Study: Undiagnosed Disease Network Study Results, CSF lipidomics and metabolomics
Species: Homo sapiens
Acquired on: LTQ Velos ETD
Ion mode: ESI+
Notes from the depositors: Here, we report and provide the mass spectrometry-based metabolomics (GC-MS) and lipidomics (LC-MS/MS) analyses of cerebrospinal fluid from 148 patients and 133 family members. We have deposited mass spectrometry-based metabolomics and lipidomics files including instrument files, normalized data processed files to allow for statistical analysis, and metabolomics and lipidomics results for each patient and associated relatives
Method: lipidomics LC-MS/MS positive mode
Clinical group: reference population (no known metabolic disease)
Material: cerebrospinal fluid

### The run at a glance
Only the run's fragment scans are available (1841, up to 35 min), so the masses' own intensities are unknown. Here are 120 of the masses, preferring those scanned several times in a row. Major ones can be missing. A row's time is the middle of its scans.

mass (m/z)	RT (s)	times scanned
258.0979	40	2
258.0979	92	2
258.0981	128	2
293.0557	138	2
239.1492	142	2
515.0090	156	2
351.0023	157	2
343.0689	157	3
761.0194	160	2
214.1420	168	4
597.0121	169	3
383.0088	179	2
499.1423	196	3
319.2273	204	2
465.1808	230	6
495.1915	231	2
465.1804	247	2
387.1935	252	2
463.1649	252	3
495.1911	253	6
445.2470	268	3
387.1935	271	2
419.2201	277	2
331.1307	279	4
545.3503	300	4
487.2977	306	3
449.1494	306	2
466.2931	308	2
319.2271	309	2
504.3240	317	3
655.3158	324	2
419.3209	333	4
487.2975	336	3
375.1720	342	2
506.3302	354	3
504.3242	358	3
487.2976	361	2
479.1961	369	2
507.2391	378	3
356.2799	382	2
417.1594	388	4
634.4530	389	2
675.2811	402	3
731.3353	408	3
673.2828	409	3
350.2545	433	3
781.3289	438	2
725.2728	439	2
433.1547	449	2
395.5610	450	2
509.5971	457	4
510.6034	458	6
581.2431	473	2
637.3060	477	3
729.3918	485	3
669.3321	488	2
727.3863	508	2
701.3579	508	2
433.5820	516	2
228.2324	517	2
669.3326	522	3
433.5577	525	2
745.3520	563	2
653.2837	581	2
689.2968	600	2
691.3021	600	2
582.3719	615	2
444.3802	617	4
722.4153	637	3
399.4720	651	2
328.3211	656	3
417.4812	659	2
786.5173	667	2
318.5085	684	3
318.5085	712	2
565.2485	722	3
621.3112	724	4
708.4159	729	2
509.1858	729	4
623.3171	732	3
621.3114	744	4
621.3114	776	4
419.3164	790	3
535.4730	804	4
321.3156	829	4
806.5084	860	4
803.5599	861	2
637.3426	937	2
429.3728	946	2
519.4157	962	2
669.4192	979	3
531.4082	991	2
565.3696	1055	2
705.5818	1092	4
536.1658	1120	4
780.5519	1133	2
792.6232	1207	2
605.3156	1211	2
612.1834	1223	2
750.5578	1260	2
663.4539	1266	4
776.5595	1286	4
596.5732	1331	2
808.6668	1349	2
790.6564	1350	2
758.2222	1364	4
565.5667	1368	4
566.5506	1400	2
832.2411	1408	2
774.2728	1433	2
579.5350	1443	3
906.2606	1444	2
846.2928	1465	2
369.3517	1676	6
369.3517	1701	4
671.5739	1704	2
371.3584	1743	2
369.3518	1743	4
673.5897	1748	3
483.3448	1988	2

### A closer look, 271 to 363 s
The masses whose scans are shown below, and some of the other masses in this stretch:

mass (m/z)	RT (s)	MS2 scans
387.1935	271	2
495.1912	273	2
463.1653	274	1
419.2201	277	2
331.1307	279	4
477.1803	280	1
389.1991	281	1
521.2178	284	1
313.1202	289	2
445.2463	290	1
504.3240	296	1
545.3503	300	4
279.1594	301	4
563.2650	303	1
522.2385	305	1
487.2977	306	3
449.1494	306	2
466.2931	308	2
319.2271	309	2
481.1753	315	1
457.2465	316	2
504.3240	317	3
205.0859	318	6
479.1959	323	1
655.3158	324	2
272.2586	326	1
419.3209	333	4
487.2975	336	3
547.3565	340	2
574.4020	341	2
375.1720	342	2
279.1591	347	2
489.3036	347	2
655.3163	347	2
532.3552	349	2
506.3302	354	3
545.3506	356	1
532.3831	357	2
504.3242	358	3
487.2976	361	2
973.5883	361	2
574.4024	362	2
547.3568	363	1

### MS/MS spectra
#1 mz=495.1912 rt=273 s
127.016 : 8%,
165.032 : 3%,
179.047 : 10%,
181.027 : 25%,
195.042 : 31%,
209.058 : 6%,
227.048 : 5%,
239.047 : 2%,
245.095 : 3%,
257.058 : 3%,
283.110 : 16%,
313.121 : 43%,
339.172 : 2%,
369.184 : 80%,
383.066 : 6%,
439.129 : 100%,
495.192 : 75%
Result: Losses from the precursor: C4H8 to 439.129. Ranked ion formulas (unconfirmed): C21H37O9P2+ 0.16.

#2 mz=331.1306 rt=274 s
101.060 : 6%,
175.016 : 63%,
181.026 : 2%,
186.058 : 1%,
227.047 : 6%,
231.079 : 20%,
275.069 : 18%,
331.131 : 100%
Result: Tentative composition C15H24O6P+. Estimated probability 0.50.
Possible structures for C15H23O6P [M+H]+ (probability): 0.15 CCCCOP(=O)(OCC1(CO)COC1)Oc1ccccc1 (in silico); 0.85 other
Peak assignments: 331.131 = C15H24O6P+ (precursor); 275.069 = C11H16O6P+ (loss of C4H8); 231.079 = C10H16O4P+; 227.047 = C10H12O4P+; 175.016 = C6H8O4P+; 101.060 = C5H9O2+

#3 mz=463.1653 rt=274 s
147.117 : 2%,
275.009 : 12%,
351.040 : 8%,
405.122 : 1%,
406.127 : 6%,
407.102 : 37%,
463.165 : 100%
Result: Losses from the precursor: C4H8 to 407.102. Ranked ion formulas (unconfirmed): C21H27N4O6S+ 0.17.

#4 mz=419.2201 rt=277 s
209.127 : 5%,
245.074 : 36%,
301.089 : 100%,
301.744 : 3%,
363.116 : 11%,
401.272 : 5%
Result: Ranked ion formulas (unconfirmed): C23H32KN4O+ 0.67. Top candidate: [M+K]+ of C23H32N4O.

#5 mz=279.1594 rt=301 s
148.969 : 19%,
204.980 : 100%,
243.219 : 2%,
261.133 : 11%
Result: Composition C16H23O4+; not identified further. This scan alone may not settle the call. Some main peaks are unassigned, so the spectrum may be mixed.

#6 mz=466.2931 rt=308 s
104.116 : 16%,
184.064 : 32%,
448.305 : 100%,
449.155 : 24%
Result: Composition C22H45NO7P+; not identified further. This scan alone may not settle the call. Some main peaks are unassigned, so the spectrum may be mixed.

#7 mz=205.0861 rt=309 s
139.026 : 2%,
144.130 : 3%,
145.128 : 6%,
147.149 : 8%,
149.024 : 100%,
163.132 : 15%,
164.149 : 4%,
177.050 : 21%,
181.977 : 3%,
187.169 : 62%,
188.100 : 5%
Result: Tentative composition C12H13O3+. Estimated probability 0.76.
Peak assignments: 149.024 = C8H5O3+ (loss of C4H8)

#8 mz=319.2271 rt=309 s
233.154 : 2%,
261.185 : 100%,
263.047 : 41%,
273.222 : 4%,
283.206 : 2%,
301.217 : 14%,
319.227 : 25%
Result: Composition C20H31O3+; not identified further. Estimated probability 1.00.
Peak assignments: 319.227 = C20H31O3+ (precursor); 301.217 = C20H29O2+ (loss of H2O); 273.222 = C19H29O+ (loss of CH2O2); 261.185 = C17H25O2+ (loss of C3H6O)

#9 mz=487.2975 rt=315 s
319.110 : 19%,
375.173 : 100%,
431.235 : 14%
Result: Tentatively CC(C)(C)c1cc2c(c(C(C)(C)C)c1)OP(=O)(O)Oc1c(cc(C(C)(C)C)cc1C(C)(C)C)C2 (C29H43O4P, [M+H]+). Estimated probability 0.54. Class: Organic phosphoric acids and derivatives.
Possible structures for C29H43O4P [M+H]+ (probability): 0.54 CC(C)(C)c1cc2c(c(C(C)(C)C)c1)OP(=O)(O)Oc1c(cc(C(C)(C)C)cc1C(C)(C)C)C2; 0.04 CC(C)(C)c1ccc2c(C(C)(C)C)c1Cc1c(C(C)(C)C)ccc(c1C(C)(C)C)OP(=O)(O)O2; 0.04 COP1(=O)Oc2c(cc(C(C)(C)C)cc2C(C)(C)C)-c2cc(C(C)(C)C)cc(C(C)(C)C)c2O1; 0.04 CC(C)(C)c1cc2c(c(C(C)(C)C)c1)Cc1c(cc(C(C)(C)C)cc1C(C)(C)C)OP(=O)(O)O2; 0.34 other
Peak assignments: 431.235 = C25H36O4P+ (loss of C4H8); 375.173 = C21H28O4P+; 319.110 = C17H20O4P+

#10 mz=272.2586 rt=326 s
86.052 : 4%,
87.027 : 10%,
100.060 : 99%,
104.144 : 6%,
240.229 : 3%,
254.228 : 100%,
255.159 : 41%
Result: Tentative composition C16H34NO2+.

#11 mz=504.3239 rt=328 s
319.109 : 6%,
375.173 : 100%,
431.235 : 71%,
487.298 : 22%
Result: Tentative composition C29H47NO4P+. Estimated probability 0.59.
Possible structures for C29H43O4P [M+NH4]+ (probability): 0.47 CC(C)(C)c1cc2c(c(C(C)(C)C)c1)OP(=O)(O)Oc1c(cc(C(C)(C)C)cc1C(C)(C)C)C2; 0.53 other
Peak assignments: 487.298 = C29H44O4P+ (loss of NH3); 431.235 = C25H36O4P+ (loss of C4H11N); 375.173 = C21H28O4P+; 319.109 = C17H20O4P+

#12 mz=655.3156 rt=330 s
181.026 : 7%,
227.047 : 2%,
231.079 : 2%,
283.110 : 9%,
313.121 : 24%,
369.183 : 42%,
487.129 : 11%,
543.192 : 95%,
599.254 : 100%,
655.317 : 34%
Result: Losses from the precursor: C4H8 to 599.254. Ranked ion formulas (unconfirmed): C40H44N2NaO5+ 0.30.

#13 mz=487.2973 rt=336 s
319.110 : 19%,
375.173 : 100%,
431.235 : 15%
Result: Tentatively CC(C)(C)c1cc2c(c(C(C)(C)C)c1)OP(=O)(O)Oc1c(cc(C(C)(C)C)cc1C(C)(C)C)C2 (C29H43O4P, [M+H]+). Estimated probability 0.54. Class: Organic phosphoric acids and derivatives.
Possible structures for C29H43O4P [M+H]+ (probability): 0.54 CC(C)(C)c1cc2c(c(C(C)(C)C)c1)OP(=O)(O)Oc1c(cc(C(C)(C)C)cc1C(C)(C)C)C2; 0.04 CC(C)(C)c1ccc2c(C(C)(C)C)c1Cc1c(C(C)(C)C)ccc(c1C(C)(C)C)OP(=O)(O)O2; 0.04 COP1(=O)Oc2c(cc(C(C)(C)C)cc2C(C)(C)C)-c2cc(C(C)(C)C)cc(C(C)(C)C)c2O1; 0.04 CC(C)(C)c1cc2c(c(C(C)(C)C)c1)Cc1c(cc(C(C)(C)C)cc1C(C)(C)C)OP(=O)(O)O2; 0.34 other
Peak assignments: 431.235 = C25H36O4P+ (loss of C4H8); 375.173 = C21H28O4P+; 319.110 = C17H20O4P+

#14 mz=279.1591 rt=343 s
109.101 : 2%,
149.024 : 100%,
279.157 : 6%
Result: Tentatively Dibutyl phthalate, CCCCOC(=O)c1ccccc1C(=O)OCCCC or a related isomer (C16H22O4, [M+H]+). Estimated probability 0.52. Class: Benzene and substituted derivatives.
Peak assignments: 279.157 = C16H23O4+ (precursor); 149.024 = C8H5O3+

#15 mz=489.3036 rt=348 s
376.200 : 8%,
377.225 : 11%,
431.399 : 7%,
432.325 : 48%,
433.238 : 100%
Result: Tentative composition C29H44O4P+. What was isolated is the M+2 isotope of that ion.

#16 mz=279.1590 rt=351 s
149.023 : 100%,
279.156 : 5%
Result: Likely formula C16H22O4 ([M+H]+, ion C16H23O4+). Estimated probability 0.80. Class: Benzene and substituted derivatives.
Possible structures for C16H22O4 [M+H]+ (probability): 0.30 Dibutyl phthalate, CCCCOC(=O)c1ccccc1C(=O)OCCCC; 0.05 Diisobutyl phthalate, CC(C)COC(=O)c1ccccc1C(=O)OCC(C)C; 0.05 Octyl hydrogen phthalate, CCCCCCCCOC(=O)c1ccccc1C(=O)O; 0.60 other
Peak assignments: 149.023 = C8H5O3+

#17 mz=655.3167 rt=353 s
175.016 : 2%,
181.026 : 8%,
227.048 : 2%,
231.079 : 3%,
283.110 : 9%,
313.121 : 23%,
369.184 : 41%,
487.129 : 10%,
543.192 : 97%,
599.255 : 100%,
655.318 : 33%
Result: Losses from the precursor: C4H8 to 599.255. Ranked ion formulas (unconfirmed): C40H44N2NaO5+ 0.18.

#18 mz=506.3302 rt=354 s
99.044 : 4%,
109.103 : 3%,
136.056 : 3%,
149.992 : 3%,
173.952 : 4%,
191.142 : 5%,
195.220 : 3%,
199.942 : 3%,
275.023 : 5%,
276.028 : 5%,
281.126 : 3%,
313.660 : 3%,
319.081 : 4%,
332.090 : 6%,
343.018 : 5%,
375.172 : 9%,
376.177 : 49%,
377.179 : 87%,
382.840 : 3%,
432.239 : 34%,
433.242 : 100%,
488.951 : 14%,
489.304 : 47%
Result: Tentative composition C29H47NO4P+. What was isolated is the M+2 isotope of that ion. Estimated probability 0.51.

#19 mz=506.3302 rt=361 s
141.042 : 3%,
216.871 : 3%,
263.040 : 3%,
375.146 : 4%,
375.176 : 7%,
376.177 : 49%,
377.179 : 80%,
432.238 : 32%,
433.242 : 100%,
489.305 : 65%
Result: Tentative composition C29H47NO4P+. What was isolated is the M+2 isotope of that ion. Estimated probability 0.61.

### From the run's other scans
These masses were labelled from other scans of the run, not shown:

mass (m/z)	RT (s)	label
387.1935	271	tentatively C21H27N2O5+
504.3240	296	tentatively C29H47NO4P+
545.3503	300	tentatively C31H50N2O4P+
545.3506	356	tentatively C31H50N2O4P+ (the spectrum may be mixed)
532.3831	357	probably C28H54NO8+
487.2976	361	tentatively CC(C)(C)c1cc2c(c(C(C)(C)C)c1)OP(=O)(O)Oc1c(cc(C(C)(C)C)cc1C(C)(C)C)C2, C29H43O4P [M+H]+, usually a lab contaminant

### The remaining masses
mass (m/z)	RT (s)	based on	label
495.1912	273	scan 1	unassigned
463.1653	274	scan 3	unassigned
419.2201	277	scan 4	unassigned
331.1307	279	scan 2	tentatively C15H24O6P+
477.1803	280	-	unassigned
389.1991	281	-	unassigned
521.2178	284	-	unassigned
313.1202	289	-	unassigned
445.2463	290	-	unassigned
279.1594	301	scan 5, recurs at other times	probably C16H23O4+ (the spectrum may be mixed) (perhaps background, or a peak's tail)
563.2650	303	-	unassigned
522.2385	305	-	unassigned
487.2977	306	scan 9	tentatively CC(C)(C)c1cc2c(c(C(C)(C)C)c1)OP(=O)(O)Oc1c(cc(C(C)(C)C)cc1C(C)(C)C)C2, C29H43O4P [M+H]+, usually a lab contaminant
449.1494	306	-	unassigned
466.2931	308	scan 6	probably C22H45NO7P+ (the spectrum may be mixed)
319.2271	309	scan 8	C20H31O3+
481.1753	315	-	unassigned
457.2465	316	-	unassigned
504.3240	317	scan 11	tentatively C29H47NO4P+
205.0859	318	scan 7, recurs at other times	tentatively C12H13O3+ (perhaps background, or a peak's tail)
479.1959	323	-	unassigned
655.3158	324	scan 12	unassigned
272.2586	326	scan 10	tentatively C16H34NO2+
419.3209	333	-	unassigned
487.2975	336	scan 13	tentatively CC(C)(C)c1cc2c(c(C(C)(C)C)c1)OP(=O)(O)Oc1c(cc(C(C)(C)C)cc1C(C)(C)C)C2, C29H43O4P [M+H]+, usually a lab contaminant
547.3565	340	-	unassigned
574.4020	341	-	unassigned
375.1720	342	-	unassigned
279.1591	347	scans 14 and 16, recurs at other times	tentatively Dibutyl phthalate or an isomer, C16H22O4 [M+H]+, usually a lab contaminant (perhaps background, or a peak's tail)
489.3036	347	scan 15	perhaps an isotope peak of C29H44O4P+
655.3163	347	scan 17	unassigned
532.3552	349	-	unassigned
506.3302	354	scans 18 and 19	perhaps an isotope peak of C29H47NO4P+
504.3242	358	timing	probably [M+NH4]+ of the molecule that gives 487.2976 (C29H43O4P), usually a lab contaminant
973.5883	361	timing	probably [2M+H]+ of the molecule that gives 487.2976 (C29H43O4P), usually a lab contaminant
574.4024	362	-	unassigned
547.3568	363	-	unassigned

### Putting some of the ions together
- At 361 s, 3 masses probably come from one molecule, tentatively CC(C)(C)c1cc2c(c(C(C)(C)C)c1)OP(=O)(O)Oc1c(cc(C(C)(C)C)cc1C(C)(C)C)C2 (C29H43O4P), usually a lab contaminant: 487.2976 [M+H]+, 504.3242 [M+NH4]+ and 973.5883 [2M+H]+.